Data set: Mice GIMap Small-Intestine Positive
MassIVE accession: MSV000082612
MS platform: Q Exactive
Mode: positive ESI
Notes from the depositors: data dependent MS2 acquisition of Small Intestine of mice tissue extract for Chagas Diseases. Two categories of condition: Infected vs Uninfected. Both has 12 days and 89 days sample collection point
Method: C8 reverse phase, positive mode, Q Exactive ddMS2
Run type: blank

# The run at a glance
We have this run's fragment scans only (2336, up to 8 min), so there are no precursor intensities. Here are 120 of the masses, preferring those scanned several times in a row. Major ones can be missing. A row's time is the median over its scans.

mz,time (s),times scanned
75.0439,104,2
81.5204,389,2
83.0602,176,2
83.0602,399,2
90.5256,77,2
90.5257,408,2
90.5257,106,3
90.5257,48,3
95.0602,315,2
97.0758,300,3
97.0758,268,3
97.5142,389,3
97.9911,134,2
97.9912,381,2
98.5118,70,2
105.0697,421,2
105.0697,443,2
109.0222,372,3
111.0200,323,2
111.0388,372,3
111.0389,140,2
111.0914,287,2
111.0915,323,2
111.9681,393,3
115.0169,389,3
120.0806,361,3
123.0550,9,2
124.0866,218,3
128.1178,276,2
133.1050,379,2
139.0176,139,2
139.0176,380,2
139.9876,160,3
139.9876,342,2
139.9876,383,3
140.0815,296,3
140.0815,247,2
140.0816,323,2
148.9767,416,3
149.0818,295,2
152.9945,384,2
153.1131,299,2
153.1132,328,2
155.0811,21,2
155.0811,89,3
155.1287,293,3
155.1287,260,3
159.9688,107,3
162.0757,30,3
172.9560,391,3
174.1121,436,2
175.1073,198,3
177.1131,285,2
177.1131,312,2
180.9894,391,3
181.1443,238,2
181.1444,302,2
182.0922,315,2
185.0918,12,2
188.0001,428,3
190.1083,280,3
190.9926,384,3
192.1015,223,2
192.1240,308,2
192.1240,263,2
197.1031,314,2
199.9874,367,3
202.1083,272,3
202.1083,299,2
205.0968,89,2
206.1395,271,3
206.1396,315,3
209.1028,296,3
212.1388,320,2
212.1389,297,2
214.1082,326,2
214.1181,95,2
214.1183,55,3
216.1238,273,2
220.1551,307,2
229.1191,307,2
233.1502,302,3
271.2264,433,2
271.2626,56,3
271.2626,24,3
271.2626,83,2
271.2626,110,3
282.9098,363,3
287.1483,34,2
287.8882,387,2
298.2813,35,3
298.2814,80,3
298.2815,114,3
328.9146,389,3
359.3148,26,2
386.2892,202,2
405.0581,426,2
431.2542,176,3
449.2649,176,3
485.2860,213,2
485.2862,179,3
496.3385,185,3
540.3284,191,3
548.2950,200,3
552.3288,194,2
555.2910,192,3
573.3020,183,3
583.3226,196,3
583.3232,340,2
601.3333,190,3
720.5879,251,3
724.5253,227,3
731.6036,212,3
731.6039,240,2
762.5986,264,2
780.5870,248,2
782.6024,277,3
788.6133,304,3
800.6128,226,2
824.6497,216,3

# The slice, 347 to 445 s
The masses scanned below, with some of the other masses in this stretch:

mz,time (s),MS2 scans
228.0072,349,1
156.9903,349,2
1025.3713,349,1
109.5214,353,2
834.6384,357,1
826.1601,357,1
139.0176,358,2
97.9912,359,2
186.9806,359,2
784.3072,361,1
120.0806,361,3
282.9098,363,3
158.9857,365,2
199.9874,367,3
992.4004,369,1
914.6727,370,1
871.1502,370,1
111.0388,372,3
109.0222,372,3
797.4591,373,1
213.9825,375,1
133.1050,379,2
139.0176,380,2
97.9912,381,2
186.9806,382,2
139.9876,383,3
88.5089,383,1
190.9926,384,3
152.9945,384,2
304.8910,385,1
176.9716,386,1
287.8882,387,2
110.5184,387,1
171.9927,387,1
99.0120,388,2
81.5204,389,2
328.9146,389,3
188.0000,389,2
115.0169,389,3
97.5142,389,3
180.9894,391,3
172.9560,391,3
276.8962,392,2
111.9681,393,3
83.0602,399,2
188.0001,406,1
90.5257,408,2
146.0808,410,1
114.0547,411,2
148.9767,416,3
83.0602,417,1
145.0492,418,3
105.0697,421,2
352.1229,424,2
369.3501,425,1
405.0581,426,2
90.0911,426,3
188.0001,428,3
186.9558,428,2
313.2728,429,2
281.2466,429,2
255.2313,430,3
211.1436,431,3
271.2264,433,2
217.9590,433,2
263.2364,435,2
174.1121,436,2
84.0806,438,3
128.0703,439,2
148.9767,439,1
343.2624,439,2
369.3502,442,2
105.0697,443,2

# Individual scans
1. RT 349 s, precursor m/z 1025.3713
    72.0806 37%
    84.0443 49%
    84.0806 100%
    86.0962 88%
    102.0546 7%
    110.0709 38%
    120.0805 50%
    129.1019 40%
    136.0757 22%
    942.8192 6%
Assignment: Fragments with one fitting formula: 136.0757 C8H10NO+, 129.1019 C6H13N2O+, 120.0805 C8H10N+, 110.0709 C5H8N3+, 102.0546 C4H8NO2+, 86.0962 C5H12N+, 84.0806 C5H10N+, 84.0443 C4H6NO+, 72.0806 C4H10N+. Often a marker: 136.0757 (tyrosine immonium), 120.0805 (phenylalanine immonium), 110.0709 (histidine immonium); isomers are possible.

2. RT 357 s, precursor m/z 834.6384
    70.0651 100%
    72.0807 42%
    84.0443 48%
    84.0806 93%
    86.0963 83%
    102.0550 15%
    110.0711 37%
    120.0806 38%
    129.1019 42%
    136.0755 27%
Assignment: Fragments with one fitting formula: 136.0755 C8H10NO+, 129.1019 C6H13N2O+, 120.0806 C8H10N+, 110.0711 C5H8N3+, 102.0550 C4H8NO2+, 86.0963 C5H12N+, 84.0806 C5H10N+, 84.0443 C4H6NO+, 72.0807 C4H10N+, 70.0651 C4H8N+. Often a marker: 136.0755 (tyrosine immonium), 120.0806 (phenylalanine immonium), 110.0711 (histidine immonium); isomers are possible.

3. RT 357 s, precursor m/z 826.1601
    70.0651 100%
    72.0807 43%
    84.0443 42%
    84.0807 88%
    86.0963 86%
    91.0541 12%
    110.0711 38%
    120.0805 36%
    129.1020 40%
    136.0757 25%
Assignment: Fragments with one fitting formula: 136.0757 C8H10NO+, 129.1020 C6H13N2O+, 120.0805 C8H10N+, 110.0711 C5H8N3+, 91.0541 C7H7+, 86.0963 C5H12N+, 84.0807 C5H10N+, 84.0443 C4H6NO+, 72.0807 C4H10N+, 70.0651 C4H8N+. Often a marker: 136.0757 (tyrosine immonium), 120.0805 (phenylalanine immonium), 110.0711 (histidine immonium); isomers are possible.

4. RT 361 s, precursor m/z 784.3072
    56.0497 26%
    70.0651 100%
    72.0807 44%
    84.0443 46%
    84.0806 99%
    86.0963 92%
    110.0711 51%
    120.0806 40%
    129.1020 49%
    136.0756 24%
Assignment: Fragments with one fitting formula: 136.0756 C8H10NO+, 129.1020 C6H13N2O+, 120.0806 C8H10N+, 110.0711 C5H8N3+, 86.0963 C5H12N+, 84.0806 C5H10N+, 84.0443 C4H6NO+, 72.0807 C4H10N+, 70.0651 C4H8N+, 56.0497 C3H6N+. Often a marker: 136.0756 (tyrosine immonium), 120.0806 (phenylalanine immonium), 110.0711 (histidine immonium); isomers are possible.

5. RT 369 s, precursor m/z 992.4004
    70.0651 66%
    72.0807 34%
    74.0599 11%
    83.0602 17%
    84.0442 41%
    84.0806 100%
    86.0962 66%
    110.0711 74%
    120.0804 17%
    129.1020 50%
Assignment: Fragments with one fitting formula: 129.1020 C6H13N2O+, 120.0804 C8H10N+, 110.0711 C5H8N3+, 86.0962 C5H12N+, 84.0806 C5H10N+, 84.0442 C4H6NO+, 83.0602 C4H7N2+, 74.0599 C3H8NO+, 72.0807 C4H10N+, 70.0651 C4H8N+. Often a marker: 120.0804 (phenylalanine immonium), 110.0711 (histidine immonium), 86.0962 (leucine or isoleucine immonium); isomers are possible.

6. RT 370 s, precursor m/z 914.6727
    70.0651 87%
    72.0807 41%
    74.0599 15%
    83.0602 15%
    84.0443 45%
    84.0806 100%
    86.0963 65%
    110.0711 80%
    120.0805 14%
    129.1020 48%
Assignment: Fragments with one fitting formula: 129.1020 C6H13N2O+, 120.0805 C8H10N+, 110.0711 C5H8N3+, 86.0963 C5H12N+, 84.0806 C5H10N+, 84.0443 C4H6NO+, 83.0602 C4H7N2+, 74.0599 C3H8NO+, 72.0807 C4H10N+, 70.0651 C4H8N+. Often a marker: 110.0711 (histidine immonium), 86.0963 (leucine or isoleucine immonium), 84.0806 (lysine or pipecolate immonium); isomers are possible.

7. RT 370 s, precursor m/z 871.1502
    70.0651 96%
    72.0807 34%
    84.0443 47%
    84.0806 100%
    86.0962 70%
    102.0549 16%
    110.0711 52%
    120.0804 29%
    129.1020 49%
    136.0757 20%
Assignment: Fragments with one fitting formula: 136.0757 C8H10NO+, 129.1020 C6H13N2O+, 120.0804 C8H10N+, 110.0711 C5H8N3+, 102.0549 C4H8NO2+, 86.0962 C5H12N+, 84.0806 C5H10N+, 84.0443 C4H6NO+, 72.0807 C4H10N+, 70.0651 C4H8N+. Often a marker: 136.0757 (tyrosine immonium), 120.0804 (phenylalanine immonium), 110.0711 (histidine immonium); isomers are possible.

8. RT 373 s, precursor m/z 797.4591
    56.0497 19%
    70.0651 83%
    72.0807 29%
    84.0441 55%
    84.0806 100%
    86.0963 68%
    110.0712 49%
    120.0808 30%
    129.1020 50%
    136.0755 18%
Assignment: Fragments with one fitting formula: 136.0755 C8H10NO+, 129.1020 C6H13N2O+, 120.0808 C8H10N+, 110.0712 C5H8N3+, 86.0963 C5H12N+, 84.0806 C5H10N+, 84.0441 C4H6NO+, 72.0807 C4H10N+, 70.0651 C4H8N+, 56.0497 C3H6N+. Often a marker: 136.0755 (tyrosine immonium), 120.0808 (phenylalanine immonium), 110.0712 (histidine immonium); isomers are possible.

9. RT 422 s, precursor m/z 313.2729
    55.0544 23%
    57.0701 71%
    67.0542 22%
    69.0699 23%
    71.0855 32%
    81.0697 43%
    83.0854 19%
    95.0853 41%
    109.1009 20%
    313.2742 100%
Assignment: Precursor ion composition C19H37O3+; no structure assigned.
Fragment ions:
  55.0544 = C4H7+
  57.0701 = C4H9+
  67.0542 = C5H7+
  69.0699 = C5H9+
  71.0855 = C5H11+
  81.0697 = C6H9+
  83.0854 = C6H11+
  95.0853 = C7H11+
  109.1009 = C8H13+
  313.2742 = C19H37O3+ precursor

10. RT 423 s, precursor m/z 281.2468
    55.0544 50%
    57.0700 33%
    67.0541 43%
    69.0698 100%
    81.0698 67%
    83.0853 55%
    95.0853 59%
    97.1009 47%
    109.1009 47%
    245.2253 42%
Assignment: The ion is C18H33O2+. Likely class: Fatty Acyls.
Fragment ions:
  55.0544 = C4H7+
  57.0700 = C4H9+
  67.0541 = C5H7+
  69.0698 = C5H9+
  81.0698 = C6H9+
  83.0853 = C6H11+
  95.0853 = C7H11+
  97.1009 = C7H13+
  109.1009 = C8H13+
  245.2253 = C18H29+

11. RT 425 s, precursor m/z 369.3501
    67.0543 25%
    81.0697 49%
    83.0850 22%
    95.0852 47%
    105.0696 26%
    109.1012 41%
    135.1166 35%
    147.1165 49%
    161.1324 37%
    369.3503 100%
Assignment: The ion is C27H45+. Likely class: Steroids and steroid derivatives.
Fragment ions:
  67.0543 = C5H7+
  81.0697 = C6H9+
  83.0850 = C6H11+
  95.0852 = C7H11+
  105.0696 = C8H9+
  109.1012 = C8H13+
  135.1166 = C10H15+
  147.1165 = C11H15+
  161.1324 = C12H17+
  369.3503 = C27H45+ precursor

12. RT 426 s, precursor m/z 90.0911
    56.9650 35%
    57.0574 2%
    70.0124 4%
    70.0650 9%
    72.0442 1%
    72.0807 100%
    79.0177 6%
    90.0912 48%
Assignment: Ion C4H12NO+, likely [M+H]+ of C4H11NO; structure open. Likely class: Organonitrogen compounds.
Fragment ions:
  72.0807 = C4H10N+
  90.0912 = C4H12NO+ precursor
Chance of each structure for C4H11NO [M+H]+:
  Dimethylethanolamine, CN(C)CCO, p=0.50
  other, p=0.50

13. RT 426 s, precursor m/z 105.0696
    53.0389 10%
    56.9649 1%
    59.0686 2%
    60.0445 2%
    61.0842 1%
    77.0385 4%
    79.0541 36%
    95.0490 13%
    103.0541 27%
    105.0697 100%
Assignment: The ion is C8H9+. Possibly formed in the source.
Fragment ions:
  53.0389 = C4H5+
  77.0385 = C6H5+
  79.0541 = C6H7+
  105.0697 = C8H9+ precursor

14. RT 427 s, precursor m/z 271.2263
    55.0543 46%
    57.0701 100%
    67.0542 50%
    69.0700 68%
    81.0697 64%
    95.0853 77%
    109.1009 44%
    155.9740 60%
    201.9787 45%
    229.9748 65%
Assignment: Level 4: C16H31O3+.
Fragment ions:
  55.0543 = C4H7+
  57.0701 = C4H9+
  67.0542 = C5H7+
  69.0700 = C5H9+
  81.0697 = C6H9+
  95.0853 = C7H11+
  109.1009 = C8H13+

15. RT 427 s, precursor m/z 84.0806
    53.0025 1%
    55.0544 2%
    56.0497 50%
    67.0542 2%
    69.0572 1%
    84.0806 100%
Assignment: The ion is C5H10N+.
Fragment ions:
  55.0544 = C4H7+
  56.0497 = C3H6N+
  67.0542 = C5H7+
  84.0806 = C5H10N+ precursor

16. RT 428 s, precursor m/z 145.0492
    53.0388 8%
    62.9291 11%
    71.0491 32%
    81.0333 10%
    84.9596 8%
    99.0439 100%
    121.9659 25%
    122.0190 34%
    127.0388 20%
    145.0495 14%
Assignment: The ion is C6H9O4+.
Fragment ions:
  53.0388 = C4H5+
  71.0491 = C4H7O+
  81.0333 = C5H5O+
  99.0439 = C5H7O2+
  127.0388 = C6H7O3+
  145.0495 = C6H9O4+ precursor

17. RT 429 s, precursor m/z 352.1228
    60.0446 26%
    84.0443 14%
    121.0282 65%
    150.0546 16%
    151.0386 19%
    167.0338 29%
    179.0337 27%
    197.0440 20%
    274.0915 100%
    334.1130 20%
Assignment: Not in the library, but it fragments like Aceneuramic acid (CC(=O)NC(C(O)CC(=O)C(=O)O)C(O)C(O)C(O)CO) offset by +42.0106 = +C2H2O. Likely C13H21NO10, observed as [M+H]+. Probably an acetyl group added; the site is not known. The link is tentative.
Fragment ions:
  60.0446 = C2H6NO+
  84.0443 = C4H6NO+
  121.0282 = C7H5O2+
  150.0546 = C8H8NO2+
  151.0386 = C8H7O3+
  167.0338 = C8H7O4+
  179.0337 = C9H7O4+
  274.0915 = C11H16NO7+
  334.1130 = C13H20NO9+

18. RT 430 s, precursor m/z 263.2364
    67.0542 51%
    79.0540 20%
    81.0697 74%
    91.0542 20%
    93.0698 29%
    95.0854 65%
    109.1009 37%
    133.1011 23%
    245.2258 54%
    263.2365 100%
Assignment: The ion is C18H31O+. Likely class: Fatty Acyls.
Fragment ions:
  67.0542 = C5H7+
  79.0540 = C6H7+
  81.0697 = C6H9+
  91.0542 = C7H7+
  93.0698 = C7H9+
  95.0854 = C7H11+
  109.1009 = C8H13+
  133.1011 = C10H13+
  245.2258 = C18H29+
  263.2365 = C18H31O+ precursor

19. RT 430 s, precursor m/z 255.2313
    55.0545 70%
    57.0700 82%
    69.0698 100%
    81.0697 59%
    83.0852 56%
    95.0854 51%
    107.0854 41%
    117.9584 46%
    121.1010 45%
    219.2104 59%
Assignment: The ion is C16H31O2+. Likely class: Fatty Acyls.
Fragment ions:
  55.0545 = C4H7+
  57.0700 = C4H9+
  69.0698 = C5H9+
  81.0697 = C6H9+
  83.0852 = C6H11+
  95.0854 = C7H11+
  107.0854 = C8H11+
  121.1010 = C9H13+
  219.2104 = C16H27+

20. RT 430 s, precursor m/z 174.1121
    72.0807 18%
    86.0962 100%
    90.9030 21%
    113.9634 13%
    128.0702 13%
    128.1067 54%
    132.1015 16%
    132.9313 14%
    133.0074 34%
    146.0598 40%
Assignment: Ion C8H16NO3+, likely [M+H]+ of C8H15NO3; structure open. Likely class: Carboxylic acids and derivatives.
Fragment ions:
  72.0807 = C4H10N+
  86.0962 = C5H12N+
  128.0702 = C6H10NO2+
  128.1067 = C7H14NO+
  132.1015 = C6H14NO2+
Chance of each structure for C8H15NO3 [M+H]+:
  N-acetyl-l-leucine, CC(=O)NC(CC(C)C)C(=O)O, p=0.42
  N-Acetyl-allo-isoleucine, CCC(C)C(NC(C)=O)C(=O)O, p=0.25
  N-acetyl-d-norleucine, CCCCC(NC(C)=O)C(=O)O, p=0.05
  other, p=0.28

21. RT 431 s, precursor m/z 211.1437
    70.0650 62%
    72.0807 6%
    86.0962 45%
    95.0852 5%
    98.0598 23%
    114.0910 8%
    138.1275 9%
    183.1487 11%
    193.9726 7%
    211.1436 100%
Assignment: Level 3: C11H18N2O2 | [M+H]+ | Cyclo(proline-leucine) or isomer | N12CCCC1C(=O)NC(CC(C)C)C2=O.
Fragment ions:
  70.0650 = C4H8N+
  86.0962 = C5H12N+
  98.0598 = C5H8NO+
  114.0910 = C6H12NO+
  138.1275 = C9H16N+
  183.1487 = C10H19N2O+
  211.1436 = C11H19N2O2+ precursor

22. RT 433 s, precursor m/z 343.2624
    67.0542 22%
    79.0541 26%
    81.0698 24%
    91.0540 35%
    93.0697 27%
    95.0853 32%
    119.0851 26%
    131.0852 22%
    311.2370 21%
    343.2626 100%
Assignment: The ion is best explained as C23H35O2+.
Fragment ions:
  67.0542 = C5H7+
  79.0541 = C6H7+
  81.0698 = C6H9+
  91.0540 = C7H7+
  93.0697 = C7H9+
  95.0853 = C7H11+
  119.0851 = C9H11+
  131.0852 = C10H11+
  311.2370 = C22H31O+
  343.2626 = C23H35O2+ precursor

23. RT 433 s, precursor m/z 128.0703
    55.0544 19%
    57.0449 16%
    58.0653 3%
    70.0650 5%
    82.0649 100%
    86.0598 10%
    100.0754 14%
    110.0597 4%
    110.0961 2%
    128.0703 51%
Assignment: The ion is C6H10NO2+. Likely class: Carboxylic acids and derivatives.
Fragment ions:
  55.0544 = C4H7+
  70.0650 = C4H8N+
  82.0649 = C5H8N+
  86.0598 = C4H8NO+
  100.0754 = C5H10NO+
  128.0703 = C6H10NO2+ precursor

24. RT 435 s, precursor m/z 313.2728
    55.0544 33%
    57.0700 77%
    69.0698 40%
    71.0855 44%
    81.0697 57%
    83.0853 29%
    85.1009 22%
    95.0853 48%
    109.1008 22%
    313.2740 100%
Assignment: Precursor ion composition C19H37O3+; no structure assigned.
Fragment ions:
  55.0544 = C4H7+
  57.0700 = C4H9+
  69.0698 = C5H9+
  71.0855 = C5H11+
  81.0697 = C6H9+
  83.0853 = C6H11+
  85.1009 = C6H13+
  95.0853 = C7H11+
  109.1008 = C8H13+
  313.2740 = C19H37O3+ precursor

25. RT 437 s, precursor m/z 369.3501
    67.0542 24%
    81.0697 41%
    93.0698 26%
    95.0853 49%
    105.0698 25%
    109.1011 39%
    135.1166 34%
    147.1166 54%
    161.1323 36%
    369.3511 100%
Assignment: The ion is C27H45+. Likely class: Steroids and steroid derivatives.
Fragment ions:
  67.0542 = C5H7+
  81.0697 = C6H9+
  93.0698 = C7H9+
  95.0853 = C7H11+
  105.0698 = C8H9+
  109.1011 = C8H13+
  135.1166 = C10H15+
  147.1166 = C11H15+
  161.1323 = C12H17+
  369.3511 = C27H45+ precursor

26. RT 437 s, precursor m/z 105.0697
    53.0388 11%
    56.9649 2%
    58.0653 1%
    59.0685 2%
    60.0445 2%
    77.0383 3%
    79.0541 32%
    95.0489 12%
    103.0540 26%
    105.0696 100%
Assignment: The ion is C8H9+.
Fragment ions:
  53.0388 = C4H5+
  77.0383 = C6H5+
  79.0541 = C6H7+
  105.0696 = C8H9+ precursor

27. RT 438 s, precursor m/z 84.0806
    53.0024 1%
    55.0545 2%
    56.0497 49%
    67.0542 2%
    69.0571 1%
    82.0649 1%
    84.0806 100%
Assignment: The ion is C5H10N+.
Fragment ions:
  55.0545 = C4H7+
  56.0497 = C3H6N+
  67.0542 = C5H7+
  84.0806 = C5H10N+ precursor

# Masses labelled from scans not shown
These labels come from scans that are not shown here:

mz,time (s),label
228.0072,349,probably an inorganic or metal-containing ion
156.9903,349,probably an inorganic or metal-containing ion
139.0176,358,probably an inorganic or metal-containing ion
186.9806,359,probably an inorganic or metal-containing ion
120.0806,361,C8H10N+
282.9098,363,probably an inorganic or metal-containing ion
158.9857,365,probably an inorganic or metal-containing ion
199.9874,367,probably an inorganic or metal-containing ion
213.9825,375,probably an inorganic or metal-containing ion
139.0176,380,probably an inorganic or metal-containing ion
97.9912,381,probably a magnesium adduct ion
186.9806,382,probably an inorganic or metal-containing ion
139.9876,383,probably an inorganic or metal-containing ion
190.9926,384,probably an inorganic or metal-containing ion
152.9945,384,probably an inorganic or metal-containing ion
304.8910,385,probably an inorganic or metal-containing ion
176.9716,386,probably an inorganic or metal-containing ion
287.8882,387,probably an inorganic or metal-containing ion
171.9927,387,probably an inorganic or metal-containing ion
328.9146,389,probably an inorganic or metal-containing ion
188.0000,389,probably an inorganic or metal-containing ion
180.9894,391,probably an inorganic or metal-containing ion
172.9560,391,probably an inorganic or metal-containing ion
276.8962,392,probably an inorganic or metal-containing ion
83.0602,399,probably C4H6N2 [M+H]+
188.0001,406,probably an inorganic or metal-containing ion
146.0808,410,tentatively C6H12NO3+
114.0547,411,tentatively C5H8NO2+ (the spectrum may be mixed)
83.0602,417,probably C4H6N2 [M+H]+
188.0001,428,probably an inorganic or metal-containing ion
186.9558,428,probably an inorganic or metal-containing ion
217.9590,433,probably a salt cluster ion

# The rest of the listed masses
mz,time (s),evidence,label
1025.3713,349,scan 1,unknown
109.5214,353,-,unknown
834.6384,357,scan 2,unknown
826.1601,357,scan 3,unknown
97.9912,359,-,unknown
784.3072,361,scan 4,unknown
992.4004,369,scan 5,unknown
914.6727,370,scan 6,unknown
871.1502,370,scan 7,unknown
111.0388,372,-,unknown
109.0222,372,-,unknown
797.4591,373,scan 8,unknown
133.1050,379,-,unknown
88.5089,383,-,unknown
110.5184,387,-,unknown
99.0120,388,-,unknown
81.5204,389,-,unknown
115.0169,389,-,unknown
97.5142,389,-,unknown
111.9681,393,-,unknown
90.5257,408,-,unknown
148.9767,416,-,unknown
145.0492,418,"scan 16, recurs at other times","C6H9O4+ (perhaps background, or a peak's tail)"
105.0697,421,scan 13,C8H9+
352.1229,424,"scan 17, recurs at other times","probably C13H21NO10 [M+H]+ (perhaps background, or a peak's tail)"
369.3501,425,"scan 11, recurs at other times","C27H45+ (perhaps background, or a peak's tail)"
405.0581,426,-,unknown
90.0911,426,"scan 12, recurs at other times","probably C4H11NO [M+H]+ (perhaps background, or a peak's tail)"
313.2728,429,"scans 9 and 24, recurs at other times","C19H37O3+ (perhaps background, or a peak's tail)"
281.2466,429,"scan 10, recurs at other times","C18H33O2+ (perhaps background, or a peak's tail)"
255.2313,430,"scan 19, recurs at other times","C16H31O2+ (perhaps background, or a peak's tail)"
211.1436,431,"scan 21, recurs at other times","tentatively Cyclo(proline-leucine) or an isomer, C11H18N2O2 [M+H]+ (perhaps background, or a peak's tail)"
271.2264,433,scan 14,C16H31O3+
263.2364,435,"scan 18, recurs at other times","C18H31O+ (perhaps background, or a peak's tail)"
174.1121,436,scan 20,probably C8H15NO3 [M+H]+
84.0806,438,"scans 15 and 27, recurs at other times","C5H10N+ (perhaps background, or a peak's tail)"
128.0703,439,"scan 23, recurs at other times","C6H10NO2+ (perhaps background, or a peak's tail)"
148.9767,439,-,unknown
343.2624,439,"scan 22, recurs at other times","C23H35O2+ (perhaps background, or a peak's tail)"
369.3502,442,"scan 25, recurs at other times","C27H45+ (perhaps background, or a peak's tail)"
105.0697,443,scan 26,C8H9+